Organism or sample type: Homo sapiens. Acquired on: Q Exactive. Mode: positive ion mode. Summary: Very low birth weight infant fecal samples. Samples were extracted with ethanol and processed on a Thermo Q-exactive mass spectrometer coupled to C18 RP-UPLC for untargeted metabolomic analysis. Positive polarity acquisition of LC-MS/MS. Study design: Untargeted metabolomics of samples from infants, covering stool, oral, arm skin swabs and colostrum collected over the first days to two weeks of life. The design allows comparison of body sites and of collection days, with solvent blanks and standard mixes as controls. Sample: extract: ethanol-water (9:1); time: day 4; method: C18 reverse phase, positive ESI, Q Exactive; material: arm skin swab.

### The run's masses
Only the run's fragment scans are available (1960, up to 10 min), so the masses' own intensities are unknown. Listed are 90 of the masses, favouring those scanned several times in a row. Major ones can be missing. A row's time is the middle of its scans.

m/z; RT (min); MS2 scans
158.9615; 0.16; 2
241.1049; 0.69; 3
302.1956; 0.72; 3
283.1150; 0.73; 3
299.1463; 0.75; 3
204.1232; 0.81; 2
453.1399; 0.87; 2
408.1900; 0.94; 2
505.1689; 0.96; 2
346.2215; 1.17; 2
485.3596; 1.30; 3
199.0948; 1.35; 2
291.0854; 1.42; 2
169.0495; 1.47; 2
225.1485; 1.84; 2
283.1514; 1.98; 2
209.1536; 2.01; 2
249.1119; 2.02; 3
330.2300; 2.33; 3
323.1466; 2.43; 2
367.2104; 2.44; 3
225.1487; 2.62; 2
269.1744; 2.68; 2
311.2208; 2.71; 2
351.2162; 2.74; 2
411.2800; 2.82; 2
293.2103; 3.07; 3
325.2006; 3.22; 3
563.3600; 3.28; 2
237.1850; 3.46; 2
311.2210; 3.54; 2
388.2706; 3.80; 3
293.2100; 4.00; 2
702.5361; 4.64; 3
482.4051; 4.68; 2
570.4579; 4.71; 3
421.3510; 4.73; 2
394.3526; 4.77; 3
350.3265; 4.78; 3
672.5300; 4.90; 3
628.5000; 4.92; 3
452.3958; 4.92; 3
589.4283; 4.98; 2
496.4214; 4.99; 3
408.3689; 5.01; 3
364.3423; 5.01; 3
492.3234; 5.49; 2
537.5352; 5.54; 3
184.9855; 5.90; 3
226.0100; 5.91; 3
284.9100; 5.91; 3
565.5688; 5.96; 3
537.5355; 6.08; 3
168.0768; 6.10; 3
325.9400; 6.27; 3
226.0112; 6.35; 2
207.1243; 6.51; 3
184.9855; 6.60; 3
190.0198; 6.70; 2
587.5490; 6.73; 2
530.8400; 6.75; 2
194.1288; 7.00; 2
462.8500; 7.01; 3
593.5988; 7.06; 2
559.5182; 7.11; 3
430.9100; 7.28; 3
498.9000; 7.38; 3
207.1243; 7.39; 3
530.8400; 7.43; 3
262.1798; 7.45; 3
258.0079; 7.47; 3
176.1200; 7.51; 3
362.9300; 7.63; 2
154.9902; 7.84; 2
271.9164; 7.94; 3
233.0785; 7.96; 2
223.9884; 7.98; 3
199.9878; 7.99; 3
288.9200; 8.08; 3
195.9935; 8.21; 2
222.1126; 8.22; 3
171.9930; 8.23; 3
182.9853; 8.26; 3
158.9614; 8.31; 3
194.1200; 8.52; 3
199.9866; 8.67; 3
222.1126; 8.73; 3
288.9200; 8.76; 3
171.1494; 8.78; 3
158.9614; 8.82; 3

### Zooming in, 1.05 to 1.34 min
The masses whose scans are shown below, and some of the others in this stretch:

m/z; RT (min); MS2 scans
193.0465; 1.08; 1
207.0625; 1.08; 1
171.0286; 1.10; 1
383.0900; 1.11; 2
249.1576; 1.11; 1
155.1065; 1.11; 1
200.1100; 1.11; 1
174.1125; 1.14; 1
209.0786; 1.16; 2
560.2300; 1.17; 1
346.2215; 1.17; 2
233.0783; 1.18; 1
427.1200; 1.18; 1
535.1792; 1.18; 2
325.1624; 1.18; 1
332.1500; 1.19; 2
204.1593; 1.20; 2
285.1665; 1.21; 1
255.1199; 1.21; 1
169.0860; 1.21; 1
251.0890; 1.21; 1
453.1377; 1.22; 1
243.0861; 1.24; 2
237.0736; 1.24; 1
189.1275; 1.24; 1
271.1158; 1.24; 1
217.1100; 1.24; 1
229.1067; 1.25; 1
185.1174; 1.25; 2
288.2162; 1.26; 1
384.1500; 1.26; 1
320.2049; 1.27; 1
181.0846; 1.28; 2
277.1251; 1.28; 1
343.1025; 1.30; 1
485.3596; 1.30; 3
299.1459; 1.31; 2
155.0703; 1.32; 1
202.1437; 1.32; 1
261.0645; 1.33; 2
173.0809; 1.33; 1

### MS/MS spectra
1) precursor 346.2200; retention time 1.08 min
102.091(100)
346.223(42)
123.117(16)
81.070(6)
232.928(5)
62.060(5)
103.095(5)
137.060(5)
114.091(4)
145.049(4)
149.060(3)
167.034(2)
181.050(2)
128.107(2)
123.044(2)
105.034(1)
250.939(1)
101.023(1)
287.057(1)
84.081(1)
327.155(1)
Likely formula C17H31NO6 ([M+H]+, ion C17H32NO6+).
Candidates for C17H31NO6 [M+H]+, with the chance of each: CC1(C)CC(OC(=O)CCC(=O)OCCO)CC(C)(C)N1CCO (in silico) (0.16) | CC1(C)CC(OCCOC(=O)CCC(=O)O)CC(C)(C)N1CCO (in silico) (0.05) | not listed (0.79)

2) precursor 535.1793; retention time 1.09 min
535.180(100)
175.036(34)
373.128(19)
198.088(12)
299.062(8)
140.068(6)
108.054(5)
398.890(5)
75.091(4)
Likely formula C24H32O12 ([M+Na]+, ion C24H32NaO12+).

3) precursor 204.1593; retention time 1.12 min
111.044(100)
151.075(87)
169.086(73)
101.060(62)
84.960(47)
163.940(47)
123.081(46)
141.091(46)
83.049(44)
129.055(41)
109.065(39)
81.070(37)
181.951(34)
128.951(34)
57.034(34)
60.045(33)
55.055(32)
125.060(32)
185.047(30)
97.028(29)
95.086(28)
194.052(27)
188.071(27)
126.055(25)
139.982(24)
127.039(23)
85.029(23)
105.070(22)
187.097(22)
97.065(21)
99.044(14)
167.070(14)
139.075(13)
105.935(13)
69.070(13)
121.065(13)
Best ion formula, uncertain: C10H22NO3+.

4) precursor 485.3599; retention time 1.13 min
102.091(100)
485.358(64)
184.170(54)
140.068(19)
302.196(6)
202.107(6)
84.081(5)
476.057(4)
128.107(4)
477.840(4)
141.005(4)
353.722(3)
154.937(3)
Likely formula C26H48N2O6 ([M+H]+, ion C26H49N2O6+).
Candidates for C26H48N2O6 [M+H]+, with the chance of each: CC1(C)CC(OC(=O)CCC(=O)OC2CC(C)(C)N(CCO)C(C)(C)C2)CC(C)(C)N1CCO (0.49) | CCON1C(C)(C)CC(OC(=O)CCC(=O)OC2CC(C)(C)N(OCC)C(C)(C)C2)CC1(C)C (0.05) | not listed (0.46)

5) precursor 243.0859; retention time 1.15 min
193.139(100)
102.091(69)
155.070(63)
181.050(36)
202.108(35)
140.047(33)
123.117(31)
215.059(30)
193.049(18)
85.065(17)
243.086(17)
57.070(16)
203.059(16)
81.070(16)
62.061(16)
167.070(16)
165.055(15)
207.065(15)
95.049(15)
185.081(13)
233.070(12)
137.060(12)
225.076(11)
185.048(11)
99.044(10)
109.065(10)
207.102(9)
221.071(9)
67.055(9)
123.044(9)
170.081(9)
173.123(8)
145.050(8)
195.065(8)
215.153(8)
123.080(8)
Likely formula C11H14O6 ([M+H]+, ion C11H15O6+). Class: Organooxygen compounds. A better scan would help confirm this.
Candidates for C11H14O6 [M+H]+, with the chance of each: 2,3-dihydroxy-1-(4-hydroxy-3,5-dimethoxyphenyl)propan-1-one, COc1cc(C(=O)C(O)CO)cc(OC)c1O (0.37) | methyl 2-hydroxy-2-(4-hydroxy-3,5-dimethoxyphenyl)acetate, COC(=O)C(O)c1cc(OC)c(O)c(OC)c1 (0.03) | not listed (0.60)

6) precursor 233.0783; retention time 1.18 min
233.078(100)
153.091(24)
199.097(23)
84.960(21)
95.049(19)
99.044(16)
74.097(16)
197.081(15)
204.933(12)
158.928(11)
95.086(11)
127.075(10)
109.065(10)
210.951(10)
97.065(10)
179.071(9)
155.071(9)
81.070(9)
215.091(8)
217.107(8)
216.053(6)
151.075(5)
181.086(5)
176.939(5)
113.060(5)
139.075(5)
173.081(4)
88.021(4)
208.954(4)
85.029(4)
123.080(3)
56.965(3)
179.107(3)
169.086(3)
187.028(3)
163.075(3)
Best ion formula, uncertain: C11H14NaO4+. A better scan would help confirm this.

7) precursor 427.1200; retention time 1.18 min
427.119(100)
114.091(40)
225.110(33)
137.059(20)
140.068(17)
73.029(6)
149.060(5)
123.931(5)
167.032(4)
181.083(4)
Likely formula C17H24O11 ([M+Na]+, ion C17H24NaO11+). This ion alone may not settle the call.

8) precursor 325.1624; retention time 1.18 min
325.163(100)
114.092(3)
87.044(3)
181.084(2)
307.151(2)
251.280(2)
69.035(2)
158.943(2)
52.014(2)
Best ion formula, uncertain: C15H26NaO6+. A better scan would help confirm this.

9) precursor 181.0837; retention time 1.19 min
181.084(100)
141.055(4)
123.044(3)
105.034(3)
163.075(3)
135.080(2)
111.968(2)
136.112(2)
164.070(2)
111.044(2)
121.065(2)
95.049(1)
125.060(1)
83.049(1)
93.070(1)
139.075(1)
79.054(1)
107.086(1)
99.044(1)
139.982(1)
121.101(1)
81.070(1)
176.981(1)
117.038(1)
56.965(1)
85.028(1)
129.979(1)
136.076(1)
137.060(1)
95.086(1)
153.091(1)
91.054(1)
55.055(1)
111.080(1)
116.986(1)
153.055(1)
Best ion formula, uncertain: C8H14NaO3+.

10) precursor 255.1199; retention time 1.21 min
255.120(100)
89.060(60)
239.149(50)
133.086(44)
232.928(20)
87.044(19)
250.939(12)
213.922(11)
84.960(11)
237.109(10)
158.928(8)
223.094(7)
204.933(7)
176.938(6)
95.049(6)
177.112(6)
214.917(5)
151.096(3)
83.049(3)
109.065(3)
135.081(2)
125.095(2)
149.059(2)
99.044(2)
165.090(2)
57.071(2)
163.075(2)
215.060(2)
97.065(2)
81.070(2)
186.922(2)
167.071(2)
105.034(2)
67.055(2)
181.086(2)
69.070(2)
Likely formula C11H20O5 ([M+Na]+, ion C11H20NaO5+). A better scan would help confirm this.

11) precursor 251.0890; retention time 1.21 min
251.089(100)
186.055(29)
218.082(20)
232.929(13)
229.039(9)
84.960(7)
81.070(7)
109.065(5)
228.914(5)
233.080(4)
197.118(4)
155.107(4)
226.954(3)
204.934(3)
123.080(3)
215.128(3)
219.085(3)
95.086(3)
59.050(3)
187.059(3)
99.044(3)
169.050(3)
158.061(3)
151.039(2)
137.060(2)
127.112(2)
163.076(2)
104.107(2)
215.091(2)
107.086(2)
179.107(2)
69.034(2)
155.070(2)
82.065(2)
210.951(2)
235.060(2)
Best ion formula, uncertain: C11H16NaO5+. A better scan would help confirm this.

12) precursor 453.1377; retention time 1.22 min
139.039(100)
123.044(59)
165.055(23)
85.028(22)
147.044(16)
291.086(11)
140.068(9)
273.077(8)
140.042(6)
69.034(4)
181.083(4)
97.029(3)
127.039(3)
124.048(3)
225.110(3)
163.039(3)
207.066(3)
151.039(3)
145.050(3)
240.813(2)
Likely formula C21H24O11 ([M+H]+, ion C21H25O11+). Class: Flavonoids.
Candidates for C21H24O11 [M+H]+, with the chance of each: Catechin 7-O-glucopyranoside, OCC1OC(Oc2cc(O)c3c(c2)OC(c2ccc(O)c(O)c2)C(O)C3)C(O)C(O)C1O (0.50) | Catechin-5-O-glucoside, OCC1OC(Oc2cc(O)cc3c2CC(O)C(c2ccc(O)c(O)c2)O3)C(O)C(O)C1O (0.17) | Catechin 4'-O-glucopyranoside, OCC1OC(Oc2ccc(C3Oc4cc(O)cc(O)c4CC3O)cc2O)C(O)C(O)C1O (0.07) | Catechin 3'-glucoside, OCC1OC(Oc2cc(C3Oc4cc(O)cc(O)c4CC3O)ccc2O)C(O)C(O)C1O (0.05) | not listed (0.21)

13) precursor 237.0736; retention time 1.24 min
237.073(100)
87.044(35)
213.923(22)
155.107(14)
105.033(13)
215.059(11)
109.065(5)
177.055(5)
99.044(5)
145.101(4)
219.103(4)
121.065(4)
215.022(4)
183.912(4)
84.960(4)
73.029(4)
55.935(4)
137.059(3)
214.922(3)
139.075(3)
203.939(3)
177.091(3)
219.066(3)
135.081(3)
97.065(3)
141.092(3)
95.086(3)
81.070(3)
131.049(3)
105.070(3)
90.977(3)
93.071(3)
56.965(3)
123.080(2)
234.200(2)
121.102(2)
Likely formula C10H14O5 ([M+Na]+, ion C10H14NaO5+).

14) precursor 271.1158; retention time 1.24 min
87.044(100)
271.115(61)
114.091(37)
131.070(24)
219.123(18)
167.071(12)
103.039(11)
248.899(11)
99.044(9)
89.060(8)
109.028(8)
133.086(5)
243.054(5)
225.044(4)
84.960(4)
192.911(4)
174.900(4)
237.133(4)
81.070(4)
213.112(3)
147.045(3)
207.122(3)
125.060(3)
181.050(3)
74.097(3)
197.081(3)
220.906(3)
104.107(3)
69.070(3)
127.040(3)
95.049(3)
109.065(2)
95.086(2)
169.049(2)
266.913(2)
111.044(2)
Best ion formula, uncertain: C11H20NaO6+. This ion alone may not settle the call.

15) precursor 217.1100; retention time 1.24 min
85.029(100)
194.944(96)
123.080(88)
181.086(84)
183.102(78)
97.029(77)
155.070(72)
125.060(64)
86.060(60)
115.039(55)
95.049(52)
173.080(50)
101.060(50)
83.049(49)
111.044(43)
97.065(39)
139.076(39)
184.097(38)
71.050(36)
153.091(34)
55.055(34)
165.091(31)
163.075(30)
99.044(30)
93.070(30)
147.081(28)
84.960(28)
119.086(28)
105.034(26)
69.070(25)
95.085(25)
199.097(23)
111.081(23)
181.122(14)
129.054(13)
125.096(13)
Fragments with one fitting formula: 93.070 C7H9+, 86.060 C4H8NO+, 83.049 C5H7O+, 71.050 C4H7O+, 55.055 C4H7+.

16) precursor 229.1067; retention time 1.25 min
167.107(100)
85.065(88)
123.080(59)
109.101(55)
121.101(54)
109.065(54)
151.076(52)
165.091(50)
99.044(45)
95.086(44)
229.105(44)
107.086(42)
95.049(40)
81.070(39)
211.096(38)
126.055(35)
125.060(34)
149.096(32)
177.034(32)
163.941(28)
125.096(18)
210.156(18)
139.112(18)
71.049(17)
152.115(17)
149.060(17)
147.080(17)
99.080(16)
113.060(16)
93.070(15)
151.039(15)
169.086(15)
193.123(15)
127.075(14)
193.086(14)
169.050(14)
Likely formula C11H16O5 ([M+H]+, ion C11H17O5+). A better scan would help confirm this.

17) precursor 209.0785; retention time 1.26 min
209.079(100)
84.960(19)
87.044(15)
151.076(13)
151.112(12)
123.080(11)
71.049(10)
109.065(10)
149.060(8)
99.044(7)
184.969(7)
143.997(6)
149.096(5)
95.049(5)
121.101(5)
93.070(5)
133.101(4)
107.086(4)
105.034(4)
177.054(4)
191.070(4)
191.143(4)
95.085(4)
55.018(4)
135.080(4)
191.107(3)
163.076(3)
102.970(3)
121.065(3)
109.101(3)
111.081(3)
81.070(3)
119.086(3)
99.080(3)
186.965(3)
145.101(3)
Likely formula C9H14O4 ([M+Na]+, ion C9H14NaO4+). This ion alone may not settle the call.

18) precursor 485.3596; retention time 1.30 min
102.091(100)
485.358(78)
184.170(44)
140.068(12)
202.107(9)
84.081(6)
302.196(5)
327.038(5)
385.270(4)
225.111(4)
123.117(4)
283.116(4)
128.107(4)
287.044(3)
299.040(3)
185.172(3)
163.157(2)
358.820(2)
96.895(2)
Likely formula C26H48N2O6 ([M+H]+, ion C26H49N2O6+).
Candidates for C26H48N2O6 [M+H]+, with the chance of each: CC1(C)CC(OC(=O)CCC(=O)OC2CC(C)(C)N(CCO)C(C)(C)C2)CC(C)(C)N1CCO (0.49) | CCON1C(C)(C)CC(OC(=O)CCC(=O)OC2CC(C)(C)N(OCC)C(C)(C)C2)CC1(C)C (0.05) | not listed (0.46)

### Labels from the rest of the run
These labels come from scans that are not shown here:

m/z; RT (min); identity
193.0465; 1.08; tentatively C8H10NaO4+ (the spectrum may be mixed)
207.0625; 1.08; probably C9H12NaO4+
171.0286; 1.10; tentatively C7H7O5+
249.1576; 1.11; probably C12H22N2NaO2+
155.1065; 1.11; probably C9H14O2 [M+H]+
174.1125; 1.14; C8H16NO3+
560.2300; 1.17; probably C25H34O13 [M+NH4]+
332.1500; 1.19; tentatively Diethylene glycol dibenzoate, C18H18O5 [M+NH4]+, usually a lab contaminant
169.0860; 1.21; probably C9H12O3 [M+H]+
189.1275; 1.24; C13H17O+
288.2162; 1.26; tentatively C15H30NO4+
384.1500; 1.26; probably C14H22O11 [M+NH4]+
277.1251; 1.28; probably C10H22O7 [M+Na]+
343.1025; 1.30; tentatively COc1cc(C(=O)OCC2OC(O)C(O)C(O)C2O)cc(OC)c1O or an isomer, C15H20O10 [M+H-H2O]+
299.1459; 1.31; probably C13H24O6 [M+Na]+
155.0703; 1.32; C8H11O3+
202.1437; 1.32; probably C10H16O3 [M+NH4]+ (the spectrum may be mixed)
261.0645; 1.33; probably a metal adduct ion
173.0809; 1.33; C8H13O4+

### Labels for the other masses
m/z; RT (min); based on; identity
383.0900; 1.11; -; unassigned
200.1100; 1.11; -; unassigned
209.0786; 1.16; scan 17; probably C9H14O4 [M+Na]+
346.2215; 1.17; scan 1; probably C17H31NO6 [M+H]+
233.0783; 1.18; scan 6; tentatively C11H14NaO4+
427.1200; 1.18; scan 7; probably C17H24O11 [M+Na]+
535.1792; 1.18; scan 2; probably C24H32O12 [M+Na]+
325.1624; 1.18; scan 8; tentatively C15H26NaO6+
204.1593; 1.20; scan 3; tentatively C10H22NO3+
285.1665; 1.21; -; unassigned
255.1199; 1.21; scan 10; probably C11H20O5 [M+Na]+
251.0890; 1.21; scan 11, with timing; probably [M+Na]+ of the molecule that gives 229.1067 (C11H16O5)
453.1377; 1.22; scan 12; probably C21H24O11 [M+H]+
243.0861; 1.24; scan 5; probably C11H14O6 [M+H]+
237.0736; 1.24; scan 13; probably C10H14O5 [M+Na]+
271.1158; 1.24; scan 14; tentatively C11H20NaO6+
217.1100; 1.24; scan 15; unassigned
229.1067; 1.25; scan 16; probably C11H16O5 [M+H]+
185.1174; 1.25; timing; probably [M+H]+ of the molecule that gives 202.1437 (C10H16O3)
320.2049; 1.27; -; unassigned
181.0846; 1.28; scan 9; tentatively C8H14NaO3+
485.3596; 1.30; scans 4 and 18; probably C26H48N2O6 [M+H]+

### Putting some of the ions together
- At 1.25 min, 2 masses probably come from one molecule, C11H16O5: 229.1067 [M+H]+ and 251.0890 [M+Na]+.
- At 1.32 min, 2 masses probably come from one molecule, C10H16O3: 202.1437 [M+NH4]+ and 185.1174 [M+H]+.